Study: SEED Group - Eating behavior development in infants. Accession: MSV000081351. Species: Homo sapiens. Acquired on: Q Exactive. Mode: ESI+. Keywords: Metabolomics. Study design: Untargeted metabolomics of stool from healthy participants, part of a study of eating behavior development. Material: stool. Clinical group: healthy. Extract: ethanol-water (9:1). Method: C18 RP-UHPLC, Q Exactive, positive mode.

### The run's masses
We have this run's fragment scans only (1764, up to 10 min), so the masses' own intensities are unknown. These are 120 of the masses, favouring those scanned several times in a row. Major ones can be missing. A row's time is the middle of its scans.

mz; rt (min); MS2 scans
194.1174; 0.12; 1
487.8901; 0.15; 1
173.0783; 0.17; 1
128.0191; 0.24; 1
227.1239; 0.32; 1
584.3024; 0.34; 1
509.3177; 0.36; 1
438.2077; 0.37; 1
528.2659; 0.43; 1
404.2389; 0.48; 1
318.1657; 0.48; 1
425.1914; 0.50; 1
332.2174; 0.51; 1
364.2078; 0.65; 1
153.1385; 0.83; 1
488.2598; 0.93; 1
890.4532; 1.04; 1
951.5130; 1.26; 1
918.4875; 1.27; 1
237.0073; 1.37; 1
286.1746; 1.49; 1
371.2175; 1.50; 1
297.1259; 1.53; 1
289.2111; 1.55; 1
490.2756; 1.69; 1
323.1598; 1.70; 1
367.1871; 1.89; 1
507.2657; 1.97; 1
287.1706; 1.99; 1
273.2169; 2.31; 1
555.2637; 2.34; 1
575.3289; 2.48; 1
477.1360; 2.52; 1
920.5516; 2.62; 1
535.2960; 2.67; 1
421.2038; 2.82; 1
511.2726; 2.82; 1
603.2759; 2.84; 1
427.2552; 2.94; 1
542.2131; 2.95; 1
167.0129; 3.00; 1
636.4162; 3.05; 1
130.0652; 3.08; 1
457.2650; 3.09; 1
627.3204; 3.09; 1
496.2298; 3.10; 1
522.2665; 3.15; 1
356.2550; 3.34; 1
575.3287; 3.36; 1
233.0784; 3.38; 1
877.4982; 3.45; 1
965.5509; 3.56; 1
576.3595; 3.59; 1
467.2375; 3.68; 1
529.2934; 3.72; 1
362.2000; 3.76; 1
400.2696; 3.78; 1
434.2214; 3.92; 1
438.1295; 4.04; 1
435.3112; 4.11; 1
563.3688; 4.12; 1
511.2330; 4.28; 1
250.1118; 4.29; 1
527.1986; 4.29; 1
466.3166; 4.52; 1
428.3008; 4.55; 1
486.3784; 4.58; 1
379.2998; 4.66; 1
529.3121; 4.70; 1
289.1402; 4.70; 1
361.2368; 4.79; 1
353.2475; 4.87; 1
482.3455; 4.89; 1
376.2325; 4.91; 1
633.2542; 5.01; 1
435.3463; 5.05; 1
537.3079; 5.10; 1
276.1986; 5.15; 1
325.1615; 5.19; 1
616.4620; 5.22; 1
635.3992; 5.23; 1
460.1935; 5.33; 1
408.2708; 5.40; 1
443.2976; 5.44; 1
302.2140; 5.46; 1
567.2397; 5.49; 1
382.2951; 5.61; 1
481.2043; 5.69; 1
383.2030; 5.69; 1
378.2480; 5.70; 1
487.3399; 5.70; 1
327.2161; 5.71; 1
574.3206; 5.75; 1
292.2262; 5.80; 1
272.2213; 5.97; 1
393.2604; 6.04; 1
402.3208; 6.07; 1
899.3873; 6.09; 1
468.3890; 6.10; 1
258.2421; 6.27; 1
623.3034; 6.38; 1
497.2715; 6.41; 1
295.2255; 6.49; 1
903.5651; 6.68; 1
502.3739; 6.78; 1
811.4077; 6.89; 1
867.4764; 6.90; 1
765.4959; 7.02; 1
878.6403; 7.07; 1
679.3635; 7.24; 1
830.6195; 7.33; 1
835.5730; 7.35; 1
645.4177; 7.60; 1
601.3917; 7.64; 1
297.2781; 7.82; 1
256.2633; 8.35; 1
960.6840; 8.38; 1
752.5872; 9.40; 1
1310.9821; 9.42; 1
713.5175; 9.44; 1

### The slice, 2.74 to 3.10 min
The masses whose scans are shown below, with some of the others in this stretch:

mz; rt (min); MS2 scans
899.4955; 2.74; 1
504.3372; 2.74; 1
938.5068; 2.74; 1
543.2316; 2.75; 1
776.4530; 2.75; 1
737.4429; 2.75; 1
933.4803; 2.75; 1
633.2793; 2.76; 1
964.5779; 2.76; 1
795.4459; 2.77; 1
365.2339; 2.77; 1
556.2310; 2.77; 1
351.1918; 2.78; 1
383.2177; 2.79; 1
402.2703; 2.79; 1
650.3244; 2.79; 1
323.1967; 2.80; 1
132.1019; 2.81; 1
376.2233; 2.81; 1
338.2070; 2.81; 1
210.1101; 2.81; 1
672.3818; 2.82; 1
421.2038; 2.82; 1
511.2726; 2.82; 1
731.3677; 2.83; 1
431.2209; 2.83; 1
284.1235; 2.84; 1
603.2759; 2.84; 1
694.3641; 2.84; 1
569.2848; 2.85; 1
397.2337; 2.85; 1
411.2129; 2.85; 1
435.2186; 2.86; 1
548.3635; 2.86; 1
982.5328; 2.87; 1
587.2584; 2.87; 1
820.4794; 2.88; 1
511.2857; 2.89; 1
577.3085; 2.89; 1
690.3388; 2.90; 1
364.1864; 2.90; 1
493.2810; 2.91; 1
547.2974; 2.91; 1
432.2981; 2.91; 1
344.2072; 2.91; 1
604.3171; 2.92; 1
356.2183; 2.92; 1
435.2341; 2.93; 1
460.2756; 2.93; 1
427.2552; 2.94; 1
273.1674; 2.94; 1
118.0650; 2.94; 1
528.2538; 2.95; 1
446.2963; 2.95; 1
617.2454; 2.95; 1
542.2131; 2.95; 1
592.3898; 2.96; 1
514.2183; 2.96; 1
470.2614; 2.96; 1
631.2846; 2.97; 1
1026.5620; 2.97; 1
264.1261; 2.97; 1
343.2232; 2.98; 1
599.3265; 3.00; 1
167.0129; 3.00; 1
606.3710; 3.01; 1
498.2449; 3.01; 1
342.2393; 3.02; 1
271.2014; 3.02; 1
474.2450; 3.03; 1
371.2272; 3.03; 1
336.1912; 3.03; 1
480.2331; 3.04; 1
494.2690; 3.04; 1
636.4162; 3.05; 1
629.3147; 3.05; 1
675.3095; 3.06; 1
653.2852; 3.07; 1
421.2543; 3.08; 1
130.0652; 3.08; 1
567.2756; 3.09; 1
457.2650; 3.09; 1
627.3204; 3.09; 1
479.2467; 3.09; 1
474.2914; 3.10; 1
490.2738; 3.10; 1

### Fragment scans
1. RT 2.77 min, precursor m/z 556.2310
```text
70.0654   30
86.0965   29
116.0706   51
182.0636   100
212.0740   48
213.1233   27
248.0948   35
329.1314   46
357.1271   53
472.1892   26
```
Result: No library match. Formula: undetermined. Small ions: 116.0706 C5H10NO2+, 86.0965 C5H12N+, 70.0654 C4H8N+. Commonly read as 86.0965 (leucine or isoleucine immonium), 70.0654 (proline immonium), though other structures fit.

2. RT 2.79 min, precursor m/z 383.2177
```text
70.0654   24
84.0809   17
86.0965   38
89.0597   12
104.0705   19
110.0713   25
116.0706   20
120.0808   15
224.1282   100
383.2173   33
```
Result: Likely formula C19H30N2O6 ([M+H]+, ion C19H31N2O6+). Confidence 0.88. Class: Carboxylic acids and derivatives.
Chance of each structure for C19H30N2O6 [M+H]+:
  CC(C)CC(NC(=O)C(Cc1ccccc1)NCC(O)C(O)CO)C(=O)O (in silico), p=14%
  CCC(C)C(NC(=O)C(Cc1ccccc1)NCC(O)C(O)CO)C(=O)O (in silico), p=3%
  other, p=83%
Peaks:
  383.2173 C19H31N2O6+ precursor
  224.1282 C12H18NO3+
  120.0808 C8H10N+
  116.0706 C5H10NO2+
  104.0705 C4H10NO2+
  89.0597 C4H9O2+
  86.0965 C5H12N+
  84.0809 C5H10N+
  70.0654 C4H8N+

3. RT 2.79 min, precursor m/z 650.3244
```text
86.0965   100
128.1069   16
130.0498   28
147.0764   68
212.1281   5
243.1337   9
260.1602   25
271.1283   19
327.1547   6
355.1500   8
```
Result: Likely formula C27H47N5O13 ([M+H]+, ion C27H48N5O13+). Confidence 0.97. Class: Carboxylic acids and derivatives.
Peaks:
  355.1500 C16H23N2O7+
  327.1547 C15H23N2O6+
  271.1283 C12H19N2O5+
  260.1602 C11H22N3O4+
  243.1337 C11H19N2O4+
  212.1281 C11H18NO3+
  147.0764 C5H11N2O3+
  130.0498 C5H8NO3+
  128.1069 C7H14NO+
  86.0965 C5H12N+

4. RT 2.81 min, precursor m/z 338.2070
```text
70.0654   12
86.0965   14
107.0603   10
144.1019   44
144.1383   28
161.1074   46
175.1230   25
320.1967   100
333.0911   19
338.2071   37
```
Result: Likely formula C17H27N3O4 ([M+H]+, ion C17H28N3O4+). Confidence 0.79. Class: Carboxylic acids and derivatives.
Peaks:
  338.2071 C17H28N3O4+ precursor
  320.1967 C17H26N3O3+
  175.1230 C11H15N2+
  161.1074 C10H13N2+
  144.1383 C8H18NO+
  144.1019 C7H14NO2+
  107.0603 C6H7N2+
  86.0965 C5H12N+
  70.0654 C4H8N+

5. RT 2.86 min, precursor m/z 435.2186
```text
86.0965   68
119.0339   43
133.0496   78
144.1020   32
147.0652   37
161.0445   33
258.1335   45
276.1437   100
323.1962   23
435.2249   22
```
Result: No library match. Formula: undetermined. Small ions: 144.1020 C7H14NO2+, 86.0965 C5H12N+. Commonly read as 86.0965 (leucine or isoleucine immonium), though other structures fit.

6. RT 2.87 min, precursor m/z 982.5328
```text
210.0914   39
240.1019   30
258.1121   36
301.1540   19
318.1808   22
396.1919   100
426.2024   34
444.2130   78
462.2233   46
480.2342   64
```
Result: Best ion formula, uncertain: C44H73N10O15+. What was isolated is the M+1 isotope of that ion. Confidence 0.66.

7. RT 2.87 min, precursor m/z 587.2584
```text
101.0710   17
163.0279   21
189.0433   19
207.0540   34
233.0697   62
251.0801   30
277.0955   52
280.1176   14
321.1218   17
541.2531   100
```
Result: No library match. Formula: undetermined. Losses from the precursor: CH2O2 to 541.2531. Small ions: 101.0710 C4H9N2O+.

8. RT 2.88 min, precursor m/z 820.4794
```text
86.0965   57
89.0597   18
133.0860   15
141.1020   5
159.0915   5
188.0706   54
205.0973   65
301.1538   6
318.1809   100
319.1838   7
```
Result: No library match. Formula: undetermined. Small ions: 159.0915 C10H11N2+, 133.0860 C6H13O3+, 89.0597 C4H9O2+, 86.0965 C5H12N+. Commonly read as 133.0860 (polyethylene glycol unit), 89.0597 (polyethylene glycol unit), 86.0965 (leucine or isoleucine immonium), though other structures fit.

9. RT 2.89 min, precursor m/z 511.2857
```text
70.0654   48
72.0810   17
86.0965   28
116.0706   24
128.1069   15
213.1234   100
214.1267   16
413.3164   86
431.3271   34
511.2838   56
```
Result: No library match. Formula: undetermined. Small ions: 116.0706 C5H10NO2+, 86.0965 C5H12N+, 72.0810 C4H10N+, 70.0654 C4H8N+. Commonly read as 86.0965 (leucine or isoleucine immonium), 70.0654 (proline immonium), though other structures fit.

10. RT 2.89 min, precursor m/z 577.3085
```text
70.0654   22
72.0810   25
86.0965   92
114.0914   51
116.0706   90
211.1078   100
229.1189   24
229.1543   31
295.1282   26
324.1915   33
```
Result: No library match. Formula: undetermined. Small ions: 116.0706 C5H10NO2+, 114.0914 C6H12NO+, 86.0965 C5H12N+, 72.0810 C4H10N+, 70.0654 C4H8N+. Commonly read as 86.0965 (leucine or isoleucine immonium), 70.0654 (proline immonium), though other structures fit.

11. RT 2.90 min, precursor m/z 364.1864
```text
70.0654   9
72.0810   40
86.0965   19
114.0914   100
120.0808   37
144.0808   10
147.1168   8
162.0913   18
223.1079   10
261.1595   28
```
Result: Likely formula C18H25N3O5 ([M+H]+, ion C18H26N3O5+). Confidence 0.96.
Peaks:
  261.1595 C15H21N2O2+
  223.1079 C11H15N2O3+
  162.0913 C10H12NO+
  147.1168 C11H15+
  144.0808 C10H10N+
  120.0808 C8H10N+
  114.0914 C6H12NO+
  86.0965 C5H12N+
  72.0810 C4H10N+
  70.0654 C4H8N+

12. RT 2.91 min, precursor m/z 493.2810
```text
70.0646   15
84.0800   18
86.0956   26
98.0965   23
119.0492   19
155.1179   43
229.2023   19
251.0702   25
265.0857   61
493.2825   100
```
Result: [M+H]+ of C28H36N4O4; a weak lead is O=C1C2c3cc(ccc3OC2c2ccc(O)cc2)C2CC(O)=NCCCN1CCCCNCCCN2 or something close to it. Confidence 0.51.
Chance of each structure for C28H36N4O4 [M+H]+:
  O=C1C2c3cc(ccc3OC2c2ccc(O)cc2)C2CC(O)=NCCCN1CCCCNCCCN2, p=35%
  O=C1CC2NCCCNCCCCN(CCCN1)C(=O)C=Cc1ccc(O)c(c1)Oc1ccc2cc1, p=12%
  O=C1CC2NCCCNCCCCN(CCCN1)C(=O)C1c3c(cccc32)OC1c1ccc(O)cc1, p=11%
  O=C1CC2NCCCCNCCCN(CCCN1)C(=O)C1c3cc2ccc3OC1c1ccc(O)cc1, p=6%
  other, p=36%
Peaks:
  493.2825 C28H37N4O4+ precursor
  265.0857 C17H13O3+
  251.0702 C16H11O3+
  229.2023 C11H25N4O+
  155.1179 C8H15N2O+
  119.0492 C8H7O+
  98.0965 C6H12N+
  86.0956 C5H12N+
  84.0800 C5H10N+
  70.0646 C4H8N+

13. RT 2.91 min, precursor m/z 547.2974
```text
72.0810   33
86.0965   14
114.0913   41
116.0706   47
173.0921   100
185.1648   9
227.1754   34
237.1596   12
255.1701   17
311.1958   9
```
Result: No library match. Tentative formulas, best first: C24H43N4O10+, score 0.09. Small ions: 173.0921 C7H13N2O3+, 116.0706 C5H10NO2+, 114.0913 C6H12NO+, 86.0965 C5H12N+, 72.0810 C4H10N+.

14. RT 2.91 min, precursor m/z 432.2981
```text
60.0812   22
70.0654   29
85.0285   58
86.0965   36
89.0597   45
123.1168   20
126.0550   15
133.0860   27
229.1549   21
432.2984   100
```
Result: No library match. Formula: undetermined. Small ions: 133.0860 C6H13O3+, 126.0550 C6H8NO2+, 123.1168 C9H15+, 89.0597 C4H9O2+, 86.0965 C5H12N+, 85.0285 C4H5O2+, 70.0654 C4H8N+, 60.0812 C3H10N+. Commonly read as 133.0860 (polyethylene glycol unit), 89.0597 (polyethylene glycol unit), 86.0965 (leucine or isoleucine immonium), though other structures fit.

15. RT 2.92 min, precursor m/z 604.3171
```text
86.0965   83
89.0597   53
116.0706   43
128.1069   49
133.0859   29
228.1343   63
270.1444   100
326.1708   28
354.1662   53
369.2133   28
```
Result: Best ion formula, uncertain: C30H46N5O6S+. This spectrum alone may not be enough to confirm it. Confidence 0.51.
Peaks:
  369.2133 C17H29N4O5+
  354.1662 C16H24N3O6+
  326.1708 C15H24N3O5+
  270.1444 C12H20N3O4+
  228.1343 C10H18N3O3+
  128.1069 C7H14NO+
  116.0706 C5H10NO2+
  86.0965 C5H12N+

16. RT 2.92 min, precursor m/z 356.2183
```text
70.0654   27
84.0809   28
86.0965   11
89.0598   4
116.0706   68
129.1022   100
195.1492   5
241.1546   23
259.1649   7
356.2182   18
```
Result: Likely formula C17H29N3O5 ([M+H]+, ion C17H30N3O5+). Confidence 1.00. Class: Carboxylic acids and derivatives.
Peaks:
  356.2182 C17H30N3O5+ precursor
  259.1649 C12H23N2O4+
  241.1546 C12H21N2O3+
  195.1492 C11H19N2O+
  129.1022 C6H13N2O+
  116.0706 C5H10NO2+
  86.0965 C5H12N+
  84.0809 C5H10N+
  70.0654 C4H8N+

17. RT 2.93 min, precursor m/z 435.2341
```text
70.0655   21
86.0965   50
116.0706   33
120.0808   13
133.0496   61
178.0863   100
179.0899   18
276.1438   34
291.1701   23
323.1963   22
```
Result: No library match. Formula: undetermined. Small ions: 120.0808 C8H10N+, 116.0706 C5H10NO2+, 86.0965 C5H12N+, 70.0655 C4H8N+. Commonly read as 86.0965 (leucine or isoleucine immonium), 70.0655 (proline immonium), though other structures fit.

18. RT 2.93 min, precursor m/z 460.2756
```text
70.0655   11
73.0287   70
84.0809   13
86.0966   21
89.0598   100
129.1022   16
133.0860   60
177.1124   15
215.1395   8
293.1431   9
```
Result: Best ion formula, uncertain: C19H42NO11+. Confidence 0.81.
Peaks:
  177.1124 C8H17O4+
  133.0860 C6H13O3+
  89.0598 C4H9O2+
  73.0287 C3H5O2+

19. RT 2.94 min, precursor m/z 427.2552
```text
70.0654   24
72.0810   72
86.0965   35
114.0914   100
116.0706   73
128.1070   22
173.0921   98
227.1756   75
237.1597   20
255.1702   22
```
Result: Likely formula C20H34N4O6 ([M+H]+, ion C20H35N4O6+). Confidence 0.99. Class: Polypeptides.
Peaks:
  255.1702 C13H23N2O3+
  237.1597 C13H21N2O2+
  227.1756 C12H23N2O2+
  173.0921 C7H13N2O3+
  128.1070 C7H14NO+
  116.0706 C5H10NO2+
  114.0914 C6H12NO+
  86.0965 C5H12N+
  72.0810 C4H10N+
  70.0654 C4H8N+

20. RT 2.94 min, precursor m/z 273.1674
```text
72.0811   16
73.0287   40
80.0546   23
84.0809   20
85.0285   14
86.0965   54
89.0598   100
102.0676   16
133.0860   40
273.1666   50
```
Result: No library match. Formula: undetermined. Small ions: 133.0860 C6H13O3+, 89.0598 C4H9O2+, 86.0965 C5H12N+, 84.0809 C5H10N+, 73.0287 C3H5O2+, 72.0811 C4H10N+. Commonly read as 133.0860 (polyethylene glycol unit), 89.0598 (polyethylene glycol unit), 86.0965 (leucine or isoleucine immonium), though other structures fit.

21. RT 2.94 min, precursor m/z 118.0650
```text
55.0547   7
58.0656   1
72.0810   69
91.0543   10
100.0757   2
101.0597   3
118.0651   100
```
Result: The ion is C8H8N+.

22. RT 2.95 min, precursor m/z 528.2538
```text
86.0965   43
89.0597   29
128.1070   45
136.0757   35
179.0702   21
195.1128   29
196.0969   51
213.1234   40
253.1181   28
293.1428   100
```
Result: Best ion formula, uncertain: C24H38N3O10+. A better scan would help confirm this. Confidence 0.69.
Peaks:
  253.1181 C12H17N2O4+
  213.1234 C10H17N2O3+
  196.0969 C10H14NO3+
  195.1128 C10H15N2O2+
  179.0702 C10H11O3+
  136.0757 C8H10NO+
  128.1070 C7H14NO+
  89.0597 C4H9O2+
  86.0965 C5H12N+

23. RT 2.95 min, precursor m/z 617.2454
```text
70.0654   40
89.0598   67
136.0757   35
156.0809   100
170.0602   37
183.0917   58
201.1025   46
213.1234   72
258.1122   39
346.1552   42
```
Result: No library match. Formula: undetermined. Small ions: 156.0809 C11H10N+, 136.0757 C8H10NO+, 89.0598 C4H9O2+, 70.0654 C4H8N+. Commonly read as 136.0757 (tyrosine immonium), 89.0598 (polyethylene glycol unit), 70.0654 (proline immonium), though other structures fit.

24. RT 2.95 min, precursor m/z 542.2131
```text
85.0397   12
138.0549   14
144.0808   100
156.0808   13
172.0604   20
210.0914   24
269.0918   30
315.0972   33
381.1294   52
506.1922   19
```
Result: Best ion formula, uncertain: C27H32N3O9+. Confidence 0.66.
Peaks:
  506.1922 C27H28N3O7+
  381.1294 C17H21N2O8+
  315.0972 C16H15N2O5+
  269.0918 C15H13N2O3+
  210.0914 C14H12NO+
  172.0604 C7H10NO4+
  156.0808 C11H10N+
  144.0808 C10H10N+
  138.0549 C7H8NO2+
  85.0397 C3H5N2O+

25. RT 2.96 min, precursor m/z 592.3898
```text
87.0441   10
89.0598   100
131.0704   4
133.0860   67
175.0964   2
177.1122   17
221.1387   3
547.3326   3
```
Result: Likely formula C26H54O13 ([M+NH4]+, ion C26H58NO13+). Confidence 0.77.
Chance of each structure for C26H54O13 [M+NH4]+:
  CCOCCOCCOCCOCCOCCOCCOCCOCCOCCOCCOCCOCCO, p=43%
  OCCOCCOCCOCCOCCOCCCCOCCOCCOCCOCCOCCOCCO, p=5%
  other, p=52%
Peaks:
  177.1122 C8H17O4+
  133.0860 C6H13O3+
  131.0704 C6H11O3+
  89.0598 C4H9O2+
  87.0441 C4H7O2+

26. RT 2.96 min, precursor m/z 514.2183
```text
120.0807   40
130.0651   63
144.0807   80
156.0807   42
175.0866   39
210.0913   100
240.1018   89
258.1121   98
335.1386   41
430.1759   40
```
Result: Likely formula C26H31N3O8 ([M+H]+, ion C26H32N3O8+). Confidence 0.99. Class: Carboxylic acids and derivatives.
Peaks:
  430.1759 C25H24N3O4+
  335.1386 C20H19N2O3+
  258.1121 C15H16NO3+
  240.1018 C15H14NO2+
  210.0913 C14H12NO+
  175.0866 C10H11N2O+
  156.0807 C11H10N+
  144.0807 C10H10N+
  130.0651 C9H8N+
  120.0807 C8H10N+

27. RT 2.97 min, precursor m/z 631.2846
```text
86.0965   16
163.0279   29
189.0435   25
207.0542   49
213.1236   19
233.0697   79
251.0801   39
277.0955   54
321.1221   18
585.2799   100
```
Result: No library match. Formula: undetermined. Losses from the precursor: CH2O2 to 585.2799. Small ions: 86.0965 C5H12N+. Commonly read as 86.0965 (leucine or isoleucine immonium), though other structures fit.

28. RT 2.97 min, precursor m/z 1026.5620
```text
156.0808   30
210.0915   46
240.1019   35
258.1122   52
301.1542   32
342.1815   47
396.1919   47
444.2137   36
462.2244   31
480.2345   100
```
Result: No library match. Formula: undetermined. Small ions: 156.0808 C11H10N+.

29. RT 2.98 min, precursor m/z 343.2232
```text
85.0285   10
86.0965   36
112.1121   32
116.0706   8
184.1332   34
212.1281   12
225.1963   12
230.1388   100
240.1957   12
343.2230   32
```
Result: Likely formula C17H30N2O5 ([M+H]+, ion C17H31N2O5+). Confidence 0.77. Class: Carboxylic acids and derivatives.
Peaks:
  343.2230 C17H31N2O5+ precursor
  240.1957 C14H26NO2+
  230.1388 C11H20NO4+
  225.1963 C13H25N2O+
  212.1281 C11H18NO3+
  184.1332 C10H18NO2+
  116.0706 C5H10NO2+
  112.1121 C7H14N+
  86.0965 C5H12N+
  85.0285 C4H5O2+

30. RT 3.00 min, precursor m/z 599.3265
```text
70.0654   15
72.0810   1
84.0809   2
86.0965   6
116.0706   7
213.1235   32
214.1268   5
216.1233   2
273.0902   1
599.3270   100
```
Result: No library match. Formula: undetermined. Small ions: 116.0706 C5H10NO2+, 86.0965 C5H12N+, 84.0809 C5H10N+, 70.0654 C4H8N+. Commonly read as 86.0965 (leucine or isoleucine immonium), 70.0654 (proline immonium), though other structures fit.

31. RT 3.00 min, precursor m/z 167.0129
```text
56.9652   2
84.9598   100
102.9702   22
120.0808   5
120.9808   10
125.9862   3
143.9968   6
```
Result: Likely inorganic or metal-containing ion. Confidence 0.80.

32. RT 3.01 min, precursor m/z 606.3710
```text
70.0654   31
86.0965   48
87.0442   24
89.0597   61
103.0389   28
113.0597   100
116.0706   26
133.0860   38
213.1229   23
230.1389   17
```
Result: Best ion formula, uncertain: C26H56NO14+. A better scan would help confirm this. Confidence 0.88.
Peaks:
  230.1389 C11H20NO4+
  133.0860 C6H13O3+
  113.0597 C6H9O2+
  103.0389 C4H7O3+
  89.0597 C4H9O2+
  87.0442 C4H7O2+

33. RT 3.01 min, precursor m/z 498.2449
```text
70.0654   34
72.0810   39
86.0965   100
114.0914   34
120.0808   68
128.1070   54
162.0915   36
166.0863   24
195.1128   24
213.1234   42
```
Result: Best ion formula, uncertain: C23H36N3O9+. Another ion of the same compound would help confirm this. Confidence 0.84.
Peaks:
  213.1234 C10H17N2O3+
  195.1128 C10H15N2O2+
  166.0863 C9H12NO2+
  162.0915 C10H12NO+
  128.1070 C7H14NO+
  120.0808 C8H10N+
  114.0914 C6H12NO+
  86.0965 C5H12N+
  72.0810 C4H10N+
  70.0654 C4H8N+

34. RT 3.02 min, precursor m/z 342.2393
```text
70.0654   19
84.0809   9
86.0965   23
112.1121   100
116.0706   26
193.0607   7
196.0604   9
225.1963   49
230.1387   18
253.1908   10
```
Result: Likely formula C17H31N3O4 ([M+H]+, ion C17H32N3O4+). Confidence 0.76.
Peaks:
  253.1908 C14H25N2O2+
  230.1387 C11H20NO4+
  225.1963 C13H25N2O+
  116.0706 C5H10NO2+
  112.1121 C7H14N+
  86.0965 C5H12N+
  84.0809 C5H10N+
  70.0654 C4H8N+

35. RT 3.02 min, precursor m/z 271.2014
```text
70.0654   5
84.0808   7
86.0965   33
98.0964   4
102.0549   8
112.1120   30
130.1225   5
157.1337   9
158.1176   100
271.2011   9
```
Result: Likely formula C14H26N2O3 ([M+H]+, ion C14H27N2O3+). Confidence 0.96.
Chance of each structure for C14H26N2O3 [M+H]+:
  CC(C)CC(NC(C)C(=O)NC1CCCC1)C(=O)O, p=45%
  CC(C)CC(NC(C)C(=O)N1CCCCC1)C(=O)O, p=19%
  other, p=36%
Peaks:
  271.2011 C14H27N2O3+ precursor
  158.1176 C8H16NO2+
  157.1337 C8H17N2O+
  130.1225 C7H16NO+
  112.1120 C7H14N+
  102.0549 C4H8NO2+
  98.0964 C6H12N+
  86.0965 C5H12N+
  84.0808 C5H10N+
  70.0654 C4H8N+

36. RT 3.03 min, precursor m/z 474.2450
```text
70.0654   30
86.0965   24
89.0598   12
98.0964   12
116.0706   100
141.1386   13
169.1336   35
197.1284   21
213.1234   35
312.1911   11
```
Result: Likely formula C21H35N3O9 ([M+H]+, ion C21H36N3O9+). Confidence 0.94.
Peaks:
  312.1911 C15H26N3O4+
  213.1234 C10H17N2O3+
  197.1284 C10H17N2O2+
  169.1336 C9H17N2O+
  141.1386 C8H17N2+
  116.0706 C5H10NO2+
  98.0964 C6H12N+
  89.0598 C4H9O2+
  86.0965 C5H12N+
  70.0654 C4H8N+

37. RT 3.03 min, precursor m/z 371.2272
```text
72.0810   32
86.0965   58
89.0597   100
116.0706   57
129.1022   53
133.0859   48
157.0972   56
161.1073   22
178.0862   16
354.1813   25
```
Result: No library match. Formula: undetermined. Small ions: 161.1073 C10H13N2+, 157.0972 C7H13N2O2+, 133.0859 C6H13O3+, 116.0706 C5H10NO2+, 89.0597 C4H9O2+, 86.0965 C5H12N+, 72.0810 C4H10N+. Commonly read as 133.0859 (polyethylene glycol unit), 89.0597 (polyethylene glycol unit), 86.0965 (leucine or isoleucine immonium), though other structures fit.

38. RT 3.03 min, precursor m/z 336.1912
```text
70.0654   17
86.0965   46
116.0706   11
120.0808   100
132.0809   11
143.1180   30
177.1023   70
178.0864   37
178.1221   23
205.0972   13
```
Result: [M+H]+ of C17H25N3O4; a weak lead is Gly-Leu-Phe, CC(C)CC(NC(=O)CN)C(=O)NC(Cc1ccccc1)C(=O)O or something close to it. Confidence 0.51.
Chance of each structure for C17H25N3O4 [M+H]+:
  Gly-Leu-Phe, CC(C)CC(NC(=O)CN)C(=O)NC(Cc1ccccc1)C(=O)O, p=29%
  Gly-Phe-Leu, CC(C)CC(NC(=O)C(Cc1ccccc1)NC(=O)CN)C(=O)O, p=5%
  Gly-Phe-Ile, CCC(C)C(NC(=O)C(Cc1ccccc1)NC(=O)CN)C(=O)O, p=5%
  Gly-Ile-Phe, CCC(C)C(NC(=O)CN)C(=O)NC(Cc1ccccc1)C(=O)O, p=5%
  other, p=56%
Peaks:
  205.0972 C11H13N2O2+
  178.1221 C11H16NO+
  178.0864 C10H12NO2+
  177.1023 C10H13N2O+
  143.1180 C7H15N2O+
  132.0809 C9H10N+
  120.0808 C8H10N+
  116.0706 C5H10NO2+
  86.0965 C5H12N+
  70.0654 C4H8N+

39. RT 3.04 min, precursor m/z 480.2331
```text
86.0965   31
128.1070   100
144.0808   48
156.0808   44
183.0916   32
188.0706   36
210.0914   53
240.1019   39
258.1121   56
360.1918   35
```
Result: Likely formula C23H33N3O8 ([M+H]+, ion C23H34N3O8+). Confidence 0.89. Class: Carboxylic acids and derivatives.
Peaks:
  360.1918 C19H26N3O4+
  258.1121 C15H16NO3+
  240.1019 C15H14NO2+
  210.0914 C14H12NO+
  188.0706 C11H10NO2+
  183.0916 C12H11N2+
  156.0808 C11H10N+
  144.0808 C10H10N+
  128.1070 C7H14NO+
  86.0965 C5H12N+

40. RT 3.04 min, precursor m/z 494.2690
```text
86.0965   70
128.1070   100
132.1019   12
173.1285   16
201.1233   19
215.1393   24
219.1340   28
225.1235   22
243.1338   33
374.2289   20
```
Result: Likely formula C21H39N3O10 ([M+H]+, ion C21H40N3O10+). Confidence 0.98.
Peaks:
  374.2289 C17H32N3O6+
  243.1338 C11H19N2O4+
  225.1235 C11H17N2O3+
  219.1340 C9H19N2O4+
  215.1393 C10H19N2O3+
  201.1233 C9H17N2O3+
  173.1285 C8H17N2O2+
  132.1019 C6H14NO2+
  128.1070 C7H14NO+
  86.0965 C5H12N+

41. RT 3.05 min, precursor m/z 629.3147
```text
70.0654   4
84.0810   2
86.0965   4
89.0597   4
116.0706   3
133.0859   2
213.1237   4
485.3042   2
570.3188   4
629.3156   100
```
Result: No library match. Formula: undetermined. Small ions: 116.0706 C5H10NO2+, 89.0597 C4H9O2+, 86.0965 C5H12N+, 84.0810 C5H10N+, 70.0654 C4H8N+. Commonly read as 89.0597 (polyethylene glycol unit), 86.0965 (leucine or isoleucine immonium), 84.0810 (lysine or pipecolate immonium), though other structures fit.

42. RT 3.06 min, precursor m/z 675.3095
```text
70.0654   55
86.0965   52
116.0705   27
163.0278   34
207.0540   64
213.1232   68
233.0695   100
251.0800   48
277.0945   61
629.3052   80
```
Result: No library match. Formula: undetermined. Losses from the precursor: CH2O2 to 629.3052. Small ions: 116.0705 C5H10NO2+, 86.0965 C5H12N+, 70.0654 C4H8N+. Commonly read as 86.0965 (leucine or isoleucine immonium), 70.0654 (proline immonium), though other structures fit.

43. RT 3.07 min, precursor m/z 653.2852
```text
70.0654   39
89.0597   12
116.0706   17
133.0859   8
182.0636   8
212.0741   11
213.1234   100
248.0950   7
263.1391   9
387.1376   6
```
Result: Likely formula C30H44N4O10S ([M+H]+, ion C30H45N4O10S+). Confidence 0.87.
Chance of each structure for C30H44N4O10S [M+H]+:
  CSCCC(NCC(=O)C(O)C(O)C(O)CO)C(=O)NC(Cc1ccccc1)C(=O)N1CCCC1C(=O)N1CCCC1C(=O)O (in silico), p=22%
  other, p=78%
Peaks:
  387.1376 C20H23N2O4S+
  263.1391 C14H19N2O3+
  248.0950 C10H18NO4S+
  213.1234 C10H17N2O3+
  212.0741 C10H14NO2S+
  182.0636 C9H12NOS+
  133.0859 C6H13O3+
  116.0706 C5H10NO2+
  89.0597 C4H9O2+
  70.0654 C4H8N+

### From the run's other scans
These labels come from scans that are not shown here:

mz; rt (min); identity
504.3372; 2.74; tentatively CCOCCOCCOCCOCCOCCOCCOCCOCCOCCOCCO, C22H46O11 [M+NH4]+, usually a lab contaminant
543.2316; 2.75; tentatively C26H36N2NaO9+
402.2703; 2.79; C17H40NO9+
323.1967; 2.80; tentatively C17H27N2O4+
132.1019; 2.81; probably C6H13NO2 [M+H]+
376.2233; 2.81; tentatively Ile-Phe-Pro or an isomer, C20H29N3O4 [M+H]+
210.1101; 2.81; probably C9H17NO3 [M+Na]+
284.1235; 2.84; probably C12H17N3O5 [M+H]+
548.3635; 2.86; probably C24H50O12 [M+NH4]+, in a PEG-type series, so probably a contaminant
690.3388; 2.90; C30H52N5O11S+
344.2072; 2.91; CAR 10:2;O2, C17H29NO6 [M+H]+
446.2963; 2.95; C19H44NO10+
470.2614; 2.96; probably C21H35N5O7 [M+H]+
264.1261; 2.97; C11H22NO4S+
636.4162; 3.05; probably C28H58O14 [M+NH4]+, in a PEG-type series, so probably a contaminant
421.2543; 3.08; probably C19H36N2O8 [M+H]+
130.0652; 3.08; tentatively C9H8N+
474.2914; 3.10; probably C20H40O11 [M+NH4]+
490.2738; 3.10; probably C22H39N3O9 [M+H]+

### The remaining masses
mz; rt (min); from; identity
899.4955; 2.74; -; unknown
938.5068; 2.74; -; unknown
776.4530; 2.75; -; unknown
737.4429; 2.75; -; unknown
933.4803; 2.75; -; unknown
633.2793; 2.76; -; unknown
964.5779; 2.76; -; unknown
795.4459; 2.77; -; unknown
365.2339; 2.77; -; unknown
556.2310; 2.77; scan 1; unknown
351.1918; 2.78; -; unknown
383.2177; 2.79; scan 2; probably C19H30N2O6 [M+H]+
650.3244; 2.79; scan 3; probably C27H47N5O13 [M+H]+
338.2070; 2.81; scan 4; probably C17H27N3O4 [M+H]+
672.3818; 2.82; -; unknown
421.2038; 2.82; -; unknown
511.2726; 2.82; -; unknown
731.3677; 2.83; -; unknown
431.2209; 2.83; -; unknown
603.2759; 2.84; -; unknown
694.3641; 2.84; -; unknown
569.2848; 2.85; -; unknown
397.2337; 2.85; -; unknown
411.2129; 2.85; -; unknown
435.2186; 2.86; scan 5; unknown
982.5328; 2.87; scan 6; perhaps an isotope peak of C44H73N10O15+
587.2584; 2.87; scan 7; unknown
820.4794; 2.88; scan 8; unknown
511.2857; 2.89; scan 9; unknown
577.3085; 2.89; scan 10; unknown
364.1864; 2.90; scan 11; probably C18H25N3O5 [M+H]+
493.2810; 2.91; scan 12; tentatively O=C1C2c3cc(ccc3OC2c2ccc(O)cc2)C2CC(O)=NCCCN1CCCCNCCCN2 or an isomer, C28H36N4O4 [M+H]+
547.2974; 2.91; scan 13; unknown
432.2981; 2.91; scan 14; unknown
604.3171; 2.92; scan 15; tentatively C30H46N5O6S+
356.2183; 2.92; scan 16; probably C17H29N3O5 [M+H]+
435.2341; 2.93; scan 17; unknown
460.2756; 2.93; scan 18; tentatively C19H42NO11+
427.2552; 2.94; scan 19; probably C20H34N4O6 [M+H]+
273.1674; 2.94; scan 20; unknown
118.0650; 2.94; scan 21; probably C8H8N+
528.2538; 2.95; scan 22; tentatively C24H38N3O10+
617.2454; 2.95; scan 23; unknown
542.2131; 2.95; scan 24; tentatively C27H32N3O9+
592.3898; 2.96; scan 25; probably C26H54O13 [M+NH4]+, in a PEG-type series, so probably a contaminant
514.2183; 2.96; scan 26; probably C26H31N3O8 [M+H]+
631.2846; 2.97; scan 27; unknown
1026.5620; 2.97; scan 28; unknown
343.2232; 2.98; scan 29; probably C17H30N2O5 [M+H]+
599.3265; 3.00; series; likely an ethoxylated polymer, one of a series with steps of C2H4O
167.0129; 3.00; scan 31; probably an inorganic or metal-containing ion
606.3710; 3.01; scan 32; tentatively C26H56NO14+
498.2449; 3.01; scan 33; tentatively C23H36N3O9+
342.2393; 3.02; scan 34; probably C17H31N3O4 [M+H]+
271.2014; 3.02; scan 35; probably C14H26N2O3 [M+H]+
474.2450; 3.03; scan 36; probably C21H35N3O9 [M+H]+
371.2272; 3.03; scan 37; unknown
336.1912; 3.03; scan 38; tentatively Gly-Leu-Phe or an isomer, C17H25N3O4 [M+H]+
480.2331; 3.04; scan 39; probably C23H33N3O8 [M+H]+
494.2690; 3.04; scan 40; probably C21H39N3O10 [M+H]+
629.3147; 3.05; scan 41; unknown
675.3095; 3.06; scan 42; unknown
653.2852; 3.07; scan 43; probably C30H44N4O10S [M+H]+
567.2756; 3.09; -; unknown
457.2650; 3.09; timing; probably [M+H]+ of the molecule that gives 474.2914 (C20H40O11)
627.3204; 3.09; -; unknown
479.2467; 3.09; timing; probably [M+Na]+ of the molecule that gives 474.2914 (C20H40O11)

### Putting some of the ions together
- At 3.10 min, 3 masses probably come from one molecule, C20H40O11: 474.2914 [M+NH4]+, 457.2650 [M+H]+ and 479.2467 [M+Na]+.